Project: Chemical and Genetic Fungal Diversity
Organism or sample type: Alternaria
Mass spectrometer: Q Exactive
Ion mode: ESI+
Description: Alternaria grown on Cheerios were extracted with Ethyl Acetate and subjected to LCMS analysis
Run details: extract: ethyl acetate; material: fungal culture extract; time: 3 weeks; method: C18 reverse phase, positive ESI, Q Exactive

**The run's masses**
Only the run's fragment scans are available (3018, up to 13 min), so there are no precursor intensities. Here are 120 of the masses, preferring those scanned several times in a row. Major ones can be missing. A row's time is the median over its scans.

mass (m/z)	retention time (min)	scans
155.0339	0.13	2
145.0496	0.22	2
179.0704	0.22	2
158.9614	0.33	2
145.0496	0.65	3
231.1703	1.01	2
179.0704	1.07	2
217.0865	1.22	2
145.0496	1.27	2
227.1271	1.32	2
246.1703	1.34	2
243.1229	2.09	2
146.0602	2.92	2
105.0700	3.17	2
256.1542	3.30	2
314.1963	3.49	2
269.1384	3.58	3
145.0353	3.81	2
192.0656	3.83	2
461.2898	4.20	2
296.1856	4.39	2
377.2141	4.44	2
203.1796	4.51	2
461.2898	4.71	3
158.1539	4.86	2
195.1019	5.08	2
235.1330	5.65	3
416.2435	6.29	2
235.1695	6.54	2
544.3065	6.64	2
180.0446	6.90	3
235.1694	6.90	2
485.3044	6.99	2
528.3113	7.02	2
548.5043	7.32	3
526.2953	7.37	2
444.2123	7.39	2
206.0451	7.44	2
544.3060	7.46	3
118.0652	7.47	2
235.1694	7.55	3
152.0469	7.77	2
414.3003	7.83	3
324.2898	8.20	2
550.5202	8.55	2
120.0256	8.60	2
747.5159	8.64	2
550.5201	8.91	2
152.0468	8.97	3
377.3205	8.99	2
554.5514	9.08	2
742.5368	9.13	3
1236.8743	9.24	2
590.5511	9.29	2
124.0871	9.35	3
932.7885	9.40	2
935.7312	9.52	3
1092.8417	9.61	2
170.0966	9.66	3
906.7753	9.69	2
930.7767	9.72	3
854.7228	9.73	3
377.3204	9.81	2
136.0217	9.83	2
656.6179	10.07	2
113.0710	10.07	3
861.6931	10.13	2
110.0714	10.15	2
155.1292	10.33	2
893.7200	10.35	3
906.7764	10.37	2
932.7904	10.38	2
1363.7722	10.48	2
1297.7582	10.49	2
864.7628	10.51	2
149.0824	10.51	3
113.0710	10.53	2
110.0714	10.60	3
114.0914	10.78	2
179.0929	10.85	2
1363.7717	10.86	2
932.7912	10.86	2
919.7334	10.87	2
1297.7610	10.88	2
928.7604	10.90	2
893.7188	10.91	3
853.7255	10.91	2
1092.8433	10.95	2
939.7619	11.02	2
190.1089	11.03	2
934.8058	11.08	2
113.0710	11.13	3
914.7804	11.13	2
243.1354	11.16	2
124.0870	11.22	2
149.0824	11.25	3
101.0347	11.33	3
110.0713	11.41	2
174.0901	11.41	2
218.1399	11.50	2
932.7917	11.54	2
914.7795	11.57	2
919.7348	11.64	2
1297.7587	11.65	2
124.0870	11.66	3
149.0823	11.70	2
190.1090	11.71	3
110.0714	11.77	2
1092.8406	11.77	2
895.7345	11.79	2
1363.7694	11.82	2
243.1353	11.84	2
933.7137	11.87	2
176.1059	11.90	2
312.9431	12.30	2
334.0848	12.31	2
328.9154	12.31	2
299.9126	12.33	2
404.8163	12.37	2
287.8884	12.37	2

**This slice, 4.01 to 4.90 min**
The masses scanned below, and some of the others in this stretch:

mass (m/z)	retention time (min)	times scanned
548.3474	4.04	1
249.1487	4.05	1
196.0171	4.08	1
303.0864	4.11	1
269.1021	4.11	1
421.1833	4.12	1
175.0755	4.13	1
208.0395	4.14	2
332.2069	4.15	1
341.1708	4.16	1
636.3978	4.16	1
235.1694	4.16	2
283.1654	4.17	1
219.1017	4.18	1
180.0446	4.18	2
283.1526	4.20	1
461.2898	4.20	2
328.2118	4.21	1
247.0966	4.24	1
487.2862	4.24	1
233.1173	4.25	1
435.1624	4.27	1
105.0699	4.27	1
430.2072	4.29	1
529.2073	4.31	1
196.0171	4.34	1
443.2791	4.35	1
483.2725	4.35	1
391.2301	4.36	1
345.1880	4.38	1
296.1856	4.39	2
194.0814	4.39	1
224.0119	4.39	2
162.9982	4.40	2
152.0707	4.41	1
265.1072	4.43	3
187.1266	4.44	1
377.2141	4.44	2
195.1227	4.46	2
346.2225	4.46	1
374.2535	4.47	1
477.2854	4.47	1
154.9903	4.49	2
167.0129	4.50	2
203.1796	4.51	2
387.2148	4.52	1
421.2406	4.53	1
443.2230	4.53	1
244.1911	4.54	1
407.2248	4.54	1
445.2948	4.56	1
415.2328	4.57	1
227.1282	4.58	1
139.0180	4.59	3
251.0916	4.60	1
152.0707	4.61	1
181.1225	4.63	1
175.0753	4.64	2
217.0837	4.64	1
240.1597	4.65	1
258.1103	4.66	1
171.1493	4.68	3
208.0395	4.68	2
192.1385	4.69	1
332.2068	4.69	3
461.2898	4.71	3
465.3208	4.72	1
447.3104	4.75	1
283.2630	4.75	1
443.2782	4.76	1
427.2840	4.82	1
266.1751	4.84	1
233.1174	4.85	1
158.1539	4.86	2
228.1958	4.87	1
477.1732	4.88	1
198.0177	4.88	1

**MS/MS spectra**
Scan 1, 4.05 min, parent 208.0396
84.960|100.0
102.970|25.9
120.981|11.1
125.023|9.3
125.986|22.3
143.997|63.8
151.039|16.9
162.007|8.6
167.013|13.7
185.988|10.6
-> Likely calcium adduct ion: CaC7H10N3O2+.

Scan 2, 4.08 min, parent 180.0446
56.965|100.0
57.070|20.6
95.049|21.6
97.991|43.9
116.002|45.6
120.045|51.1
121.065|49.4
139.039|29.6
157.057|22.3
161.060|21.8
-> No confident match or formula.

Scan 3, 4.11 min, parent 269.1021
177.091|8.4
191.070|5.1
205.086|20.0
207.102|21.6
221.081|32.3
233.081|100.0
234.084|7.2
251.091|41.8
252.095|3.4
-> Ion C13H17O6+, likely [M+H]+ of C13H16O6; structure open.
Assigned peaks:
- m/z 177.091 C11H13O2+ (C2H4O4 lost)
- m/z 191.070 C11H11O3+ (C2H6O3 lost)
- m/z 205.086 C12H13O3+ (CH2O2 + H2O lost)
- m/z 207.102 C12H15O3+ (CH2O3 lost)
- m/z 221.081 C12H13O4+ (CH4O2 lost)
- m/z 233.081 C13H13O4+ (2 H2O lost)
- m/z 251.091 C13H15O5+ (H2O lost)

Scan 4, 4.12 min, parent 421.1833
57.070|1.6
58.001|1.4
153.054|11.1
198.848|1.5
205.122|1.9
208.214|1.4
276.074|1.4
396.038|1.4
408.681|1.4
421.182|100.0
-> Ion formula probably C20H30NaO8+.
Ranked candidates for C20H30O8 [M+Na]+:
- CCC(C)C(=O)OC1CC(C(=O)OC)=CC(OC(C)=O)C1OC(=O)C(C)CC 0.16
- CC(C)(C)C(=O)OCOC(=O)C1CCC2C(C(=O)OCOC(=O)C(C)(C)C)C12 0.04
- not listed 0.80
Assigned peaks:
- m/z 57.070 C4H9+
- m/z 153.054 C8H9O3+
- m/z 205.122 C13H17O2+
- m/z 421.182 precursor

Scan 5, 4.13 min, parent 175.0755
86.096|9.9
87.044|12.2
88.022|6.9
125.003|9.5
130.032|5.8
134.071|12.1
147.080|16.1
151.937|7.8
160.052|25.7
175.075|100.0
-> Precursor loses CO to 147.080. Low-mass fragments fit 134.071 C7H8N3+, 86.096 C5H12N+. Commonly read as 86.096 (leucine or isoleucine immonium), though other structures fit.

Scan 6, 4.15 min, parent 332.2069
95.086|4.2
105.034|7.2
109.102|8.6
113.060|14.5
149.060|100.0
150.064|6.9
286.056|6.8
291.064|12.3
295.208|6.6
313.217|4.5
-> Ion C16H30NO6+, likely [M+NH4]+ of C16H26O6; structure open. This scan alone may not settle the call.
Assigned peaks:
- m/z 95.086 C7H11+
- m/z 105.034 C7H5O+
- m/z 109.102 C8H13+
- m/z 113.060 C6H9O2+
- m/z 149.060 C9H9O2+

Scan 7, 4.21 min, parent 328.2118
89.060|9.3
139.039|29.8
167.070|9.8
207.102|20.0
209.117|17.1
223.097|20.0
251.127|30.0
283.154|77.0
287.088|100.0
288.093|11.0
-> Ion C17H30NO5+, likely [M+NH4]+ of C17H26O5; structure open.
Assigned peaks:
- m/z 139.039 C7H7O3+
- m/z 167.070 C9H11O3+
- m/z 209.117 C12H17O3+
- m/z 251.127 C14H19O4+
- m/z 283.154 C15H23O5+ (C2H7N lost)

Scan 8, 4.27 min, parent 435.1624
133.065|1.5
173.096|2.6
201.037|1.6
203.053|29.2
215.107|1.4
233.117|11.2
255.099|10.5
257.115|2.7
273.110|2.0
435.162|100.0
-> Ion C20H28NaO9+, likely [M+Na]+ of C20H28O9; structure open.
Assigned peaks:
- m/z 133.065 C9H9O+
- m/z 173.096 C12H13O+
- m/z 201.037 C6H10NaO6+
- m/z 203.053 C6H12NaO6+
- m/z 215.107 C14H15O2+
- m/z 233.117 C14H17O3+
- m/z 255.099 C14H16NaO3+
- m/z 257.115 C14H18NaO3+
- m/z 273.110 C14H18NaO4+
- m/z 435.162 precursor

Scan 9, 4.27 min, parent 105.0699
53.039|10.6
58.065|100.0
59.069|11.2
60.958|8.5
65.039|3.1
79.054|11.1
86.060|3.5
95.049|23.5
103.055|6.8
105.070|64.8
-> Ion formula C8H9+; adduct and structure open.

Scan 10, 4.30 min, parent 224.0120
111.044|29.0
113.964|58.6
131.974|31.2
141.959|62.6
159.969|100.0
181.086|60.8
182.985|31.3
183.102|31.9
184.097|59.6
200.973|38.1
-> Likely iron adduct ion: FeC7H10N3O2+.

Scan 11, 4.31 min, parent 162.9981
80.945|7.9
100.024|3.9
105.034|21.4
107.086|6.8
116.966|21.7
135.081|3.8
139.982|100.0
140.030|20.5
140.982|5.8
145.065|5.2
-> Likely inorganic or metal-containing ion. This scan alone may not settle the call.

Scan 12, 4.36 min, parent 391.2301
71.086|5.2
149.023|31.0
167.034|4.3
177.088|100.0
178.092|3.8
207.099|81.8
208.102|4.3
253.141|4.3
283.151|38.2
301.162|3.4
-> [M+H]+, C15H30N6O6, COCN(COC)c1nc(N(COC)COC)nc(N(COC)COC)n1, Hexa(methoxymethyl)melamine [level 2]. Belongs to Organonitrogen compounds.
Assigned peaks:
- m/z 177.088 C7H9N6+
- m/z 207.099 C8H11N6O+
- m/z 301.162 C11H21N6O4+ (C4H10O2 lost)

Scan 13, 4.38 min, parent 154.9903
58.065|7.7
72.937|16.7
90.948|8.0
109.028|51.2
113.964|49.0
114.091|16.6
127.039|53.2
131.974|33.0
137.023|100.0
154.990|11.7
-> Likely iron adduct ion: FeC4H7N2O+. This scan alone may not settle the call.

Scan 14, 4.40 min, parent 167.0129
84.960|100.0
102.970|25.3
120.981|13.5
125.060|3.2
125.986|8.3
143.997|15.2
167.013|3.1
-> Likely inorganic or metal-containing ion.

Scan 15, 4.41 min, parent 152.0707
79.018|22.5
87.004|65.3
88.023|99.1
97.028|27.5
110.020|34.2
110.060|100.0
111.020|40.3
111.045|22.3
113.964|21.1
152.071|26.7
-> Ion C8H10NO2+, likely [M+H]+ of C8H9NO2; structure open. Some main peaks are unassigned, so the spectrum may be mixed.

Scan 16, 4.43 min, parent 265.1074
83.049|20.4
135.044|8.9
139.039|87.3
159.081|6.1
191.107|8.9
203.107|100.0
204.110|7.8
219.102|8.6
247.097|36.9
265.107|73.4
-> Ion formula C14H17O5+; adduct and structure open.
Assigned peaks:
- m/z 83.049 C5H7O+
- m/z 135.044 C8H7O2+
- m/z 139.039 C7H7O3+
- m/z 159.081 C11H11O+
- m/z 191.107 C12H15O2+ (C2H2O3 lost)
- m/z 203.107 C13H15O2+ (CH2O3 lost)
- m/z 219.102 C13H15O3+ (CH2O2 lost)
- m/z 247.097 C14H15O4+ (H2O lost)
- m/z 265.107 precursor

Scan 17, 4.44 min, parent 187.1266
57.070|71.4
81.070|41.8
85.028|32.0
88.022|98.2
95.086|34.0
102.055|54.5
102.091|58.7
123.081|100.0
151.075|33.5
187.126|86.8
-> Ion formula probably C9H19N2S+. This spectrum alone may not be enough to confirm it. Some main peaks are unassigned, so the spectrum may be mixed.

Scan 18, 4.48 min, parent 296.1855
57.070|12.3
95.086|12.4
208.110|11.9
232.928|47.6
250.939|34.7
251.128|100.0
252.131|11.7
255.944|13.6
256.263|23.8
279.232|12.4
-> Ion formula C16H26NO4+; adduct and structure open.
Assigned peaks:
- m/z 57.070 C4H9+
- m/z 95.086 C7H11+
- m/z 208.110 C12H16O3+•
- m/z 251.128 C14H19O4+ (C2H7N lost)

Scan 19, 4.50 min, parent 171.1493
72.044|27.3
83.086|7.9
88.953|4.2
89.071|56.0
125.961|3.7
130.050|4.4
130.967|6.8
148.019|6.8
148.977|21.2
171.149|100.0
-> Ion C9H19N2O+, likely [M+H]+ of C9H18N2O; structure open.
Ranked candidates for C9H18N2O [M+H]+:
- 3-Cyclohexyl-1,1-dimethylurea, CN(C)C(=O)NC1CCCCC1 0.48
- not listed 0.52
Assigned peaks:
- m/z 72.044 C3H6NO+ (C6H13N lost)
- m/z 83.086 C6H11+ (C3H8N2O lost)
- m/z 89.071 C3H9N2O+ (C6H10 lost)
- m/z 171.149 precursor

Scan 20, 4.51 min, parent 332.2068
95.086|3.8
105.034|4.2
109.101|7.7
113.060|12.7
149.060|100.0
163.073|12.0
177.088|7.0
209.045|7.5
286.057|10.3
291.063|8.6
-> Ion C16H30NO6+, likely [M+NH4]+ of C16H26O6; structure open. This scan alone may not settle the call.
Assigned peaks:
- m/z 105.034 C7H5O+
- m/z 109.101 C8H13+
- m/z 113.060 C6H9O2+
- m/z 149.060 C9H9O2+

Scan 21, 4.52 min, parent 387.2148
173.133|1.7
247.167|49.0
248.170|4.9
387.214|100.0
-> Ion C21H32NaO5+, likely [M+Na]+ of C21H32O5; structure open.
Ranked candidates for C21H32O5 [M+Na]+:
- Talarolutin B, CC1CC(=O)C2=C(O1)OC1(C)CCC3C(C)(C)C(O)CC(O)C3(C)C1C2 0.21
- Tricycloalternarene 6a, CC(CCC(O)C(C)(C)O)C1=CCC2(C)OC3=C(CC12)C(=O)CCC3O 0.11
- Tricycloalternarene E, CC(CO)CCCC(C)C1=CCC2(C)OC3=C(CC12O)C(=O)C(O)CC3 0.11
- Tricycloalternarene 6b, CC(CCC(O)C(C)(C)O)C1=CCC2(C)OC3=C(CC12)C(=O)C(O)CC3 0.08
- not listed 0.49
Assigned peaks:
- m/z 247.167 C14H24NaO2+
- m/z 387.214 precursor

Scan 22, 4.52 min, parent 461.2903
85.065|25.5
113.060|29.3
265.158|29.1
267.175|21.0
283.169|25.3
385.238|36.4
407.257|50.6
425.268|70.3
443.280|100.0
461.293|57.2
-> Precursor loses H2O to 443.280. Low-mass fragments fit 113.060 C6H9O2+, 85.065 C5H9O+.

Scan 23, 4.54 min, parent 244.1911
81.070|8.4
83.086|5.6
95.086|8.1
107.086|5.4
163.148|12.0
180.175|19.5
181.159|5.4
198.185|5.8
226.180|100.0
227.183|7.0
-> Ion C13H26NO3+, likely [M+H]+ of C13H25NO3; structure open.
Ranked candidates for C13H25NO3 [M+H]+:
- 13-amino-13-oxotridecanoic acid, NC(=O)CCCCCCCCCCCC(=O)O (in silico) 0.21
- not listed 0.79
Assigned peaks:
- m/z 81.070 C6H9+
- m/z 83.086 C6H11+
- m/z 95.086 C7H11+
- m/z 107.086 C8H11+
- m/z 163.148 C12H19+
- m/z 180.175 C12H22N+ (CH2O2 + H2O lost)
- m/z 181.159 C12H21O+ (CH5NO2 lost)
- m/z 198.185 C12H24NO+ (CH2O2 lost)
- m/z 226.180 C13H24NO2+ (H2O lost)

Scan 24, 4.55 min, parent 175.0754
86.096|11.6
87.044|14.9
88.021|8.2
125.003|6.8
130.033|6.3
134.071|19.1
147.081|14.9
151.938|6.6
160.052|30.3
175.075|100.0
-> Precursor loses CO to 147.081. Low-mass fragments fit 134.071 C7H8N3+, 86.096 C5H12N+. Commonly read as 86.096 (leucine or isoleucine immonium), though other structures fit.

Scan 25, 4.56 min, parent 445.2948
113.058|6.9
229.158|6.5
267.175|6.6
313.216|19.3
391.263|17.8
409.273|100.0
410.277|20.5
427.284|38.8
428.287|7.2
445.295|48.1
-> Ion formula C27H41O5+; adduct and structure open.
Assigned peaks:
- m/z 229.158 C16H21O+
- m/z 267.175 C19H23O+
- m/z 313.216 C21H29O2+
- m/z 391.263 C27H35O2+ (3 H2O lost)
- m/z 409.273 C27H37O3+ (2 H2O lost)
- m/z 427.284 C27H39O4+ (H2O lost)
- m/z 445.295 precursor

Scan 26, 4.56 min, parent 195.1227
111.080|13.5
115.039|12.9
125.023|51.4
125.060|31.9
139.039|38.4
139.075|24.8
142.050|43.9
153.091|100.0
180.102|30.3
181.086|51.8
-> Ion formula probably C8H19O5+. Possibly formed in the source. Some main peaks are unassigned, so the spectrum may be mixed.

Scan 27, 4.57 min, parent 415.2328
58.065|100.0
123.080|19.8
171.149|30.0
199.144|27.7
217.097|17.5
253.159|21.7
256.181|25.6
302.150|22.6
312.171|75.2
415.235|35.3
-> C22H30N4O4, [M+H]+: Tentoxin or an isomer (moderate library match). CC(C)CC1NC(=O)C(C)N(C)C(=O)CNC(=O)C(=Cc2ccccc2)N(C)C1=O. Compound class: Organic acids and derivatives / Carboxylic acids and derivatives.
Assigned peaks:
- m/z 58.065 C3H8N+
- m/z 171.149 C9H19N2O+
- m/z 199.144 C10H19N2O2+
- m/z 217.097 C12H13N2O2+
- m/z 256.181 C16H22N3+
- m/z 302.150 C16H20N3O3+
- m/z 312.171 C18H22N3O2+
- m/z 415.235 precursor

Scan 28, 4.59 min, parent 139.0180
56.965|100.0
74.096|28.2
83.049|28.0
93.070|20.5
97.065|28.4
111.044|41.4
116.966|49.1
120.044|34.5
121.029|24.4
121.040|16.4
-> Likely calcium adduct ion: CaC4H7N2O+. This scan alone may not settle the call.

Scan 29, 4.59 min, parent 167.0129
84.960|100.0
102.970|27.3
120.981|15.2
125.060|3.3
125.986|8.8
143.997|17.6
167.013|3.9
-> Likely inorganic or metal-containing ion.

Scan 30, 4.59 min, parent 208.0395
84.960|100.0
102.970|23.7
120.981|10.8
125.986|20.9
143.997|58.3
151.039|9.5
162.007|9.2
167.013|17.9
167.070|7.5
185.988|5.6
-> Likely calcium adduct ion: CaC7H10N3O2+.

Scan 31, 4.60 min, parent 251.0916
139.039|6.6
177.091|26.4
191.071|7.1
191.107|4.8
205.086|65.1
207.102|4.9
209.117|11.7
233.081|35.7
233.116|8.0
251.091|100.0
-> Ion C13H15O5+, likely [M+H]+ of C13H14O5; structure open.
Ranked candidates for C13H14O5 [M+H]+:
- Citrinin, CC1=C2C(=COC(C)C2C)C(=O)C(C(=O)O)=C1O 0.35
- COc1cc(C(C)=CC(C)=CC(=O)O)oc(=O)c1 (in silico) 0.05
- not listed 0.60
Assigned peaks:
- m/z 139.039 C7H7O3+
- m/z 177.091 C11H13O2+ (C2H2O3 lost)
- m/z 191.071 C11H11O3+ (C2H4O2 lost)
- m/z 205.086 C12H13O3+ (CH2O2 lost)
- m/z 207.102 C12H15O3+ (CO2 lost)
- m/z 233.081 C13H13O4+ (H2O lost)
- m/z 251.091 precursor

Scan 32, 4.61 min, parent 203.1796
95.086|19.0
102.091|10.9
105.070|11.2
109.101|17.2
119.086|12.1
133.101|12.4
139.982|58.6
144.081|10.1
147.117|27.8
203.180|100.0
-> Ion formula C15H23+; adduct and structure open.
Assigned peaks:
- m/z 95.086 C7H11+
- m/z 105.070 C8H9+ (C7H14 lost)
- m/z 109.101 C8H13+ (C7H10 lost)
- m/z 119.086 C9H11+ (C6H12 lost)
- m/z 133.101 C10H13+ (C5H10 lost)
- m/z 147.117 C11H15+ (C4H8 lost)
- m/z 203.180 precursor

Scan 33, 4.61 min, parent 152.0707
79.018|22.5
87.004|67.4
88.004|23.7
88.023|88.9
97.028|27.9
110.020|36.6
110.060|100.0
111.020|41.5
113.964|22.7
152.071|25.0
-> Ion C8H10NO2+, likely [M+H]+ of C8H9NO2; structure open. Some main peaks are unassigned, so the spectrum may be mixed.

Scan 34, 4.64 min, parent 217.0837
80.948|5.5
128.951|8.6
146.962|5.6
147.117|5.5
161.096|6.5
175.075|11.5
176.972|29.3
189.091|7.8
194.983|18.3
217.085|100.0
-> Unknown.

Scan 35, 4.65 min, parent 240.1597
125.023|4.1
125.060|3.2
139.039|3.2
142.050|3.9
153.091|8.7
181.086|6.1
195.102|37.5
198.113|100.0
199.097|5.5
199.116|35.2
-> Ion formula probably C13H22NO3+. Another ion of the same compound would help confirm this.
Assigned peaks:
- m/z 125.023 C6H5O3+
- m/z 153.091 C9H13O2+ (C4H9NO lost)
- m/z 181.086 C10H13O3+ (C3H9N lost)
- m/z 195.102 C11H15O3+ (C2H7N lost)
- m/z 198.113 C10H16NO3+ (C3H6 lost)

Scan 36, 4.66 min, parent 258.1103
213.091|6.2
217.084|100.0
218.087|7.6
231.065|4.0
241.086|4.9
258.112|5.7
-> Ion formula probably C13H17NNaO3+.
Assigned peaks:
- m/z 217.084 C11H14NaO3+ (C2H3N lost)
- m/z 258.112 precursor

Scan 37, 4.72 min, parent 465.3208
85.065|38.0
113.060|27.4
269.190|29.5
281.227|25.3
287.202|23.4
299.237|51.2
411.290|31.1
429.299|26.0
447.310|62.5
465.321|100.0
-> Ion C27H45O6+, likely [M+H]+ of C27H44O6; structure open.
Assigned peaks:
- m/z 85.065 C5H9O+
- m/z 113.060 C6H9O2+
- m/z 287.202 C19H27O2+
- m/z 299.237 C21H31O+
- m/z 411.290 C27H39O3+ (3 H2O lost)
- m/z 447.310 C27H43O5+ (H2O lost)
- m/z 465.321 precursor

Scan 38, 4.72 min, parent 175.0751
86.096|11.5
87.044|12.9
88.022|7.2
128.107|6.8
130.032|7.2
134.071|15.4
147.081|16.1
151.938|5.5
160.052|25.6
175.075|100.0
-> Precursor loses CO to 147.081. Low-mass fragments fit 134.071 C7H8N3+, 128.107 C7H14NO+, 86.096 C5H12N+. Commonly read as 86.096 (leucine or isoleucine immonium), though other structures fit.

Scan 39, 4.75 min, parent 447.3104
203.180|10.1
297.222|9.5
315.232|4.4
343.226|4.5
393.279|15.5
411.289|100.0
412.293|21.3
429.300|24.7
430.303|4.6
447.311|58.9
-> Appears at about the same time as scan 37, and together they fit one molecule, C27H44O6, as [M+H]+ there and [M+H-H2O]+ here. The ion is then C27H43O5+.
Assigned peaks:
- m/z 203.180 C15H23+
- m/z 297.222 C21H29O+
- m/z 315.232 C21H31O2+
- m/z 393.279 C27H37O2+ (3 H2O lost)
- m/z 411.289 C27H39O3+ (2 H2O lost)
- m/z 429.300 C27H41O4+ (H2O lost)
- m/z 447.311 precursor

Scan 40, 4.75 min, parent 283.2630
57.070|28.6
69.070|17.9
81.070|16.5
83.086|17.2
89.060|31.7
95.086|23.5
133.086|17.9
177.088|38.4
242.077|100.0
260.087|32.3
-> Ion formula C18H35O2+; adduct and structure open.
Assigned peaks:
- m/z 57.070 C4H9+
- m/z 69.070 C5H9+
- m/z 81.070 C6H9+
- m/z 83.086 C6H11+
- m/z 95.086 C7H11+

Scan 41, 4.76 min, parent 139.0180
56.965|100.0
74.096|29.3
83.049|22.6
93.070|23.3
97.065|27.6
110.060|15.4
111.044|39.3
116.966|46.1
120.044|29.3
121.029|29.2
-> Likely calcium adduct ion: CaC4H7N2O+. This scan alone may not settle the call.

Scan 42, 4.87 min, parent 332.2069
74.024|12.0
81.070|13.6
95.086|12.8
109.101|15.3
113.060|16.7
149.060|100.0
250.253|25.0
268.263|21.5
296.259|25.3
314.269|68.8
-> Ion formula probably C16H30NO6+. This scan alone may not settle the call.
Assigned peaks:
- m/z 74.024 C2H4NO2+
- m/z 81.070 C6H9+
- m/z 95.086 C7H11+
- m/z 109.101 C8H13+
- m/z 113.060 C6H9O2+
- m/z 149.060 C9H9O2+

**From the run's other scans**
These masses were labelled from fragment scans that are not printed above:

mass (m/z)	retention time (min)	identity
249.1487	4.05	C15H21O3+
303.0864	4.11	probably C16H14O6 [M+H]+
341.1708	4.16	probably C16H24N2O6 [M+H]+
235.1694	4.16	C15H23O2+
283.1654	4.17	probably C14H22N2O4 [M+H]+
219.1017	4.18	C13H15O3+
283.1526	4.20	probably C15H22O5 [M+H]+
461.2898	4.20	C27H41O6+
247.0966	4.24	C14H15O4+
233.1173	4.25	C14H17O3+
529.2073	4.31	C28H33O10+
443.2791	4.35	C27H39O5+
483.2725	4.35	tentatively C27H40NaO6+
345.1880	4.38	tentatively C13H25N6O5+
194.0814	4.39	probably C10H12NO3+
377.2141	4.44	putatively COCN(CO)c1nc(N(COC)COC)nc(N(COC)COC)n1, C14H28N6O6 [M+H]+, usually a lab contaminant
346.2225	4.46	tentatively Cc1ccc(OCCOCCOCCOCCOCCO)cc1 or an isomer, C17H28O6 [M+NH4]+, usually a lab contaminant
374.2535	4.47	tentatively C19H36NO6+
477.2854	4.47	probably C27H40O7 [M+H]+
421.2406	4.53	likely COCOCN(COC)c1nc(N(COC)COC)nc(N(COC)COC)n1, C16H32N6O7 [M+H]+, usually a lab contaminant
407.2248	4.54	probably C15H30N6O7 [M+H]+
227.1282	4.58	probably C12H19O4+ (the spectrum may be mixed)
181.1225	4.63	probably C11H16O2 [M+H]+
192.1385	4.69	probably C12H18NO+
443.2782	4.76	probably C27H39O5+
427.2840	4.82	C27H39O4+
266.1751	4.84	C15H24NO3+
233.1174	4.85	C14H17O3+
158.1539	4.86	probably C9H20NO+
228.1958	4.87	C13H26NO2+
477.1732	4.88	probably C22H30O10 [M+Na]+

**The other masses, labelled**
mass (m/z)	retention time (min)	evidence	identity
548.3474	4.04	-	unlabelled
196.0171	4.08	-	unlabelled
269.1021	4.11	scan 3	probably C13H16O6 [M+H]+
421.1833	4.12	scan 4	tentatively C20H30NaO8+
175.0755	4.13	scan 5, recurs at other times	unlabelled (perhaps background, or a peak's tail)
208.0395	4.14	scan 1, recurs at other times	probably a calcium adduct ion (perhaps background, or a peak's tail)
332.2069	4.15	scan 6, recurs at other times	probably C16H26O6 [M+NH4]+ (perhaps background, or a peak's tail)
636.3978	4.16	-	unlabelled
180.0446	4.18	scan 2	unlabelled
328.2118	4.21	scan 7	probably C17H26O5 [M+NH4]+
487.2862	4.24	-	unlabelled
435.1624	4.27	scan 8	probably C20H28O9 [M+Na]+
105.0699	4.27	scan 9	probably C8H9+
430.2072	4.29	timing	probably [M+NH4]+ of the molecule that gives 435.1624 (C20H28O9)
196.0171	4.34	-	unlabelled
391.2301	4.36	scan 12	putatively Hexa(methoxymethyl)melamine, C15H30N6O6 [M+H]+, usually a lab contaminant
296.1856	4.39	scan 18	C16H26NO4+
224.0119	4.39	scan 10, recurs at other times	probably an iron adduct ion (perhaps background, or a peak's tail)
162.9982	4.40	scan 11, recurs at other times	probably an inorganic or metal-containing ion (perhaps background, or a peak's tail)
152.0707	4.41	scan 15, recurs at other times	probably C8H9NO2 [M+H]+ (the spectrum may be mixed) (perhaps background, or a peak's tail)
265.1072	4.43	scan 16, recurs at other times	C14H17O5+ (perhaps background, or a peak's tail)
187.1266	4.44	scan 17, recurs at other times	tentatively C9H19N2S+ (the spectrum may be mixed) (perhaps background, or a peak's tail)
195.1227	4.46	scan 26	tentatively C8H19O5+ (the spectrum may be mixed)
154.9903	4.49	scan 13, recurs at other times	probably an iron adduct ion (perhaps background, or a peak's tail)
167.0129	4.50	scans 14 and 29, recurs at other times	probably an inorganic or metal-containing ion (perhaps background, or a peak's tail)
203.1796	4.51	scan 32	C15H23+
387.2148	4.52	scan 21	probably C21H32O5 [M+Na]+
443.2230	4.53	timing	probably [M+Na]+ of the molecule that gives 421.2406 (likely COCOCN(COC)c1nc(N(COC)COC)nc(N(COC)COC)n1), usually a lab contaminant
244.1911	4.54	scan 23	probably C13H25NO3 [M+H]+
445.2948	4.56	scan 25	C27H41O5+
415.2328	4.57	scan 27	tentatively Tentoxin or an isomer, C22H30N4O4 [M+H]+
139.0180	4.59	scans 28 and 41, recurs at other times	probably a calcium adduct ion (perhaps background, or a peak's tail)
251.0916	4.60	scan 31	probably C13H14O5 [M+H]+
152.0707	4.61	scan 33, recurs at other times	probably C8H9NO2 [M+H]+ (the spectrum may be mixed) (perhaps background, or a peak's tail)
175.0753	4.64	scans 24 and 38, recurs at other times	unlabelled (perhaps background, or a peak's tail)
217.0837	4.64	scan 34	unlabelled
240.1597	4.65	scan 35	tentatively C13H22NO3+
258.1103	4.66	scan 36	tentatively C13H17NNaO3+
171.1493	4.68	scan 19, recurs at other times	probably C9H18N2O [M+H]+ (perhaps background, or a peak's tail)
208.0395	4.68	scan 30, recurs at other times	probably a calcium adduct ion (perhaps background, or a peak's tail)
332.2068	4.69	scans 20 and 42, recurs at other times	probably C16H26O6 [M+NH4]+ (perhaps background, or a peak's tail)
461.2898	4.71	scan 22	unlabelled
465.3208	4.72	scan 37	probably C27H44O6 [M+H]+
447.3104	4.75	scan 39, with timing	probably [M+H-H2O]+ of the molecule that gives 465.3208 (C27H44O6)
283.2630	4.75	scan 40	C18H35O2+
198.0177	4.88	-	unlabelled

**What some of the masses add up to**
- At 4.27 min, 2 masses probably come from one molecule, C20H28O9: 435.1624 [M+Na]+ and 430.2072 [M+NH4]+.
- At 4.53 min, 2 masses probably come from one molecule, likely COCOCN(COC)c1nc(N(COC)COC)nc(N(COC)COC)n1 (C16H32N6O7), usually a lab contaminant: 421.2406 [M+H]+ and 443.2230 [M+Na]+.
- At 4.72 min, 2 masses probably come from one molecule, C27H44O6: 465.3208 [M+H]+ and 447.3104 [M+H-H2O]+.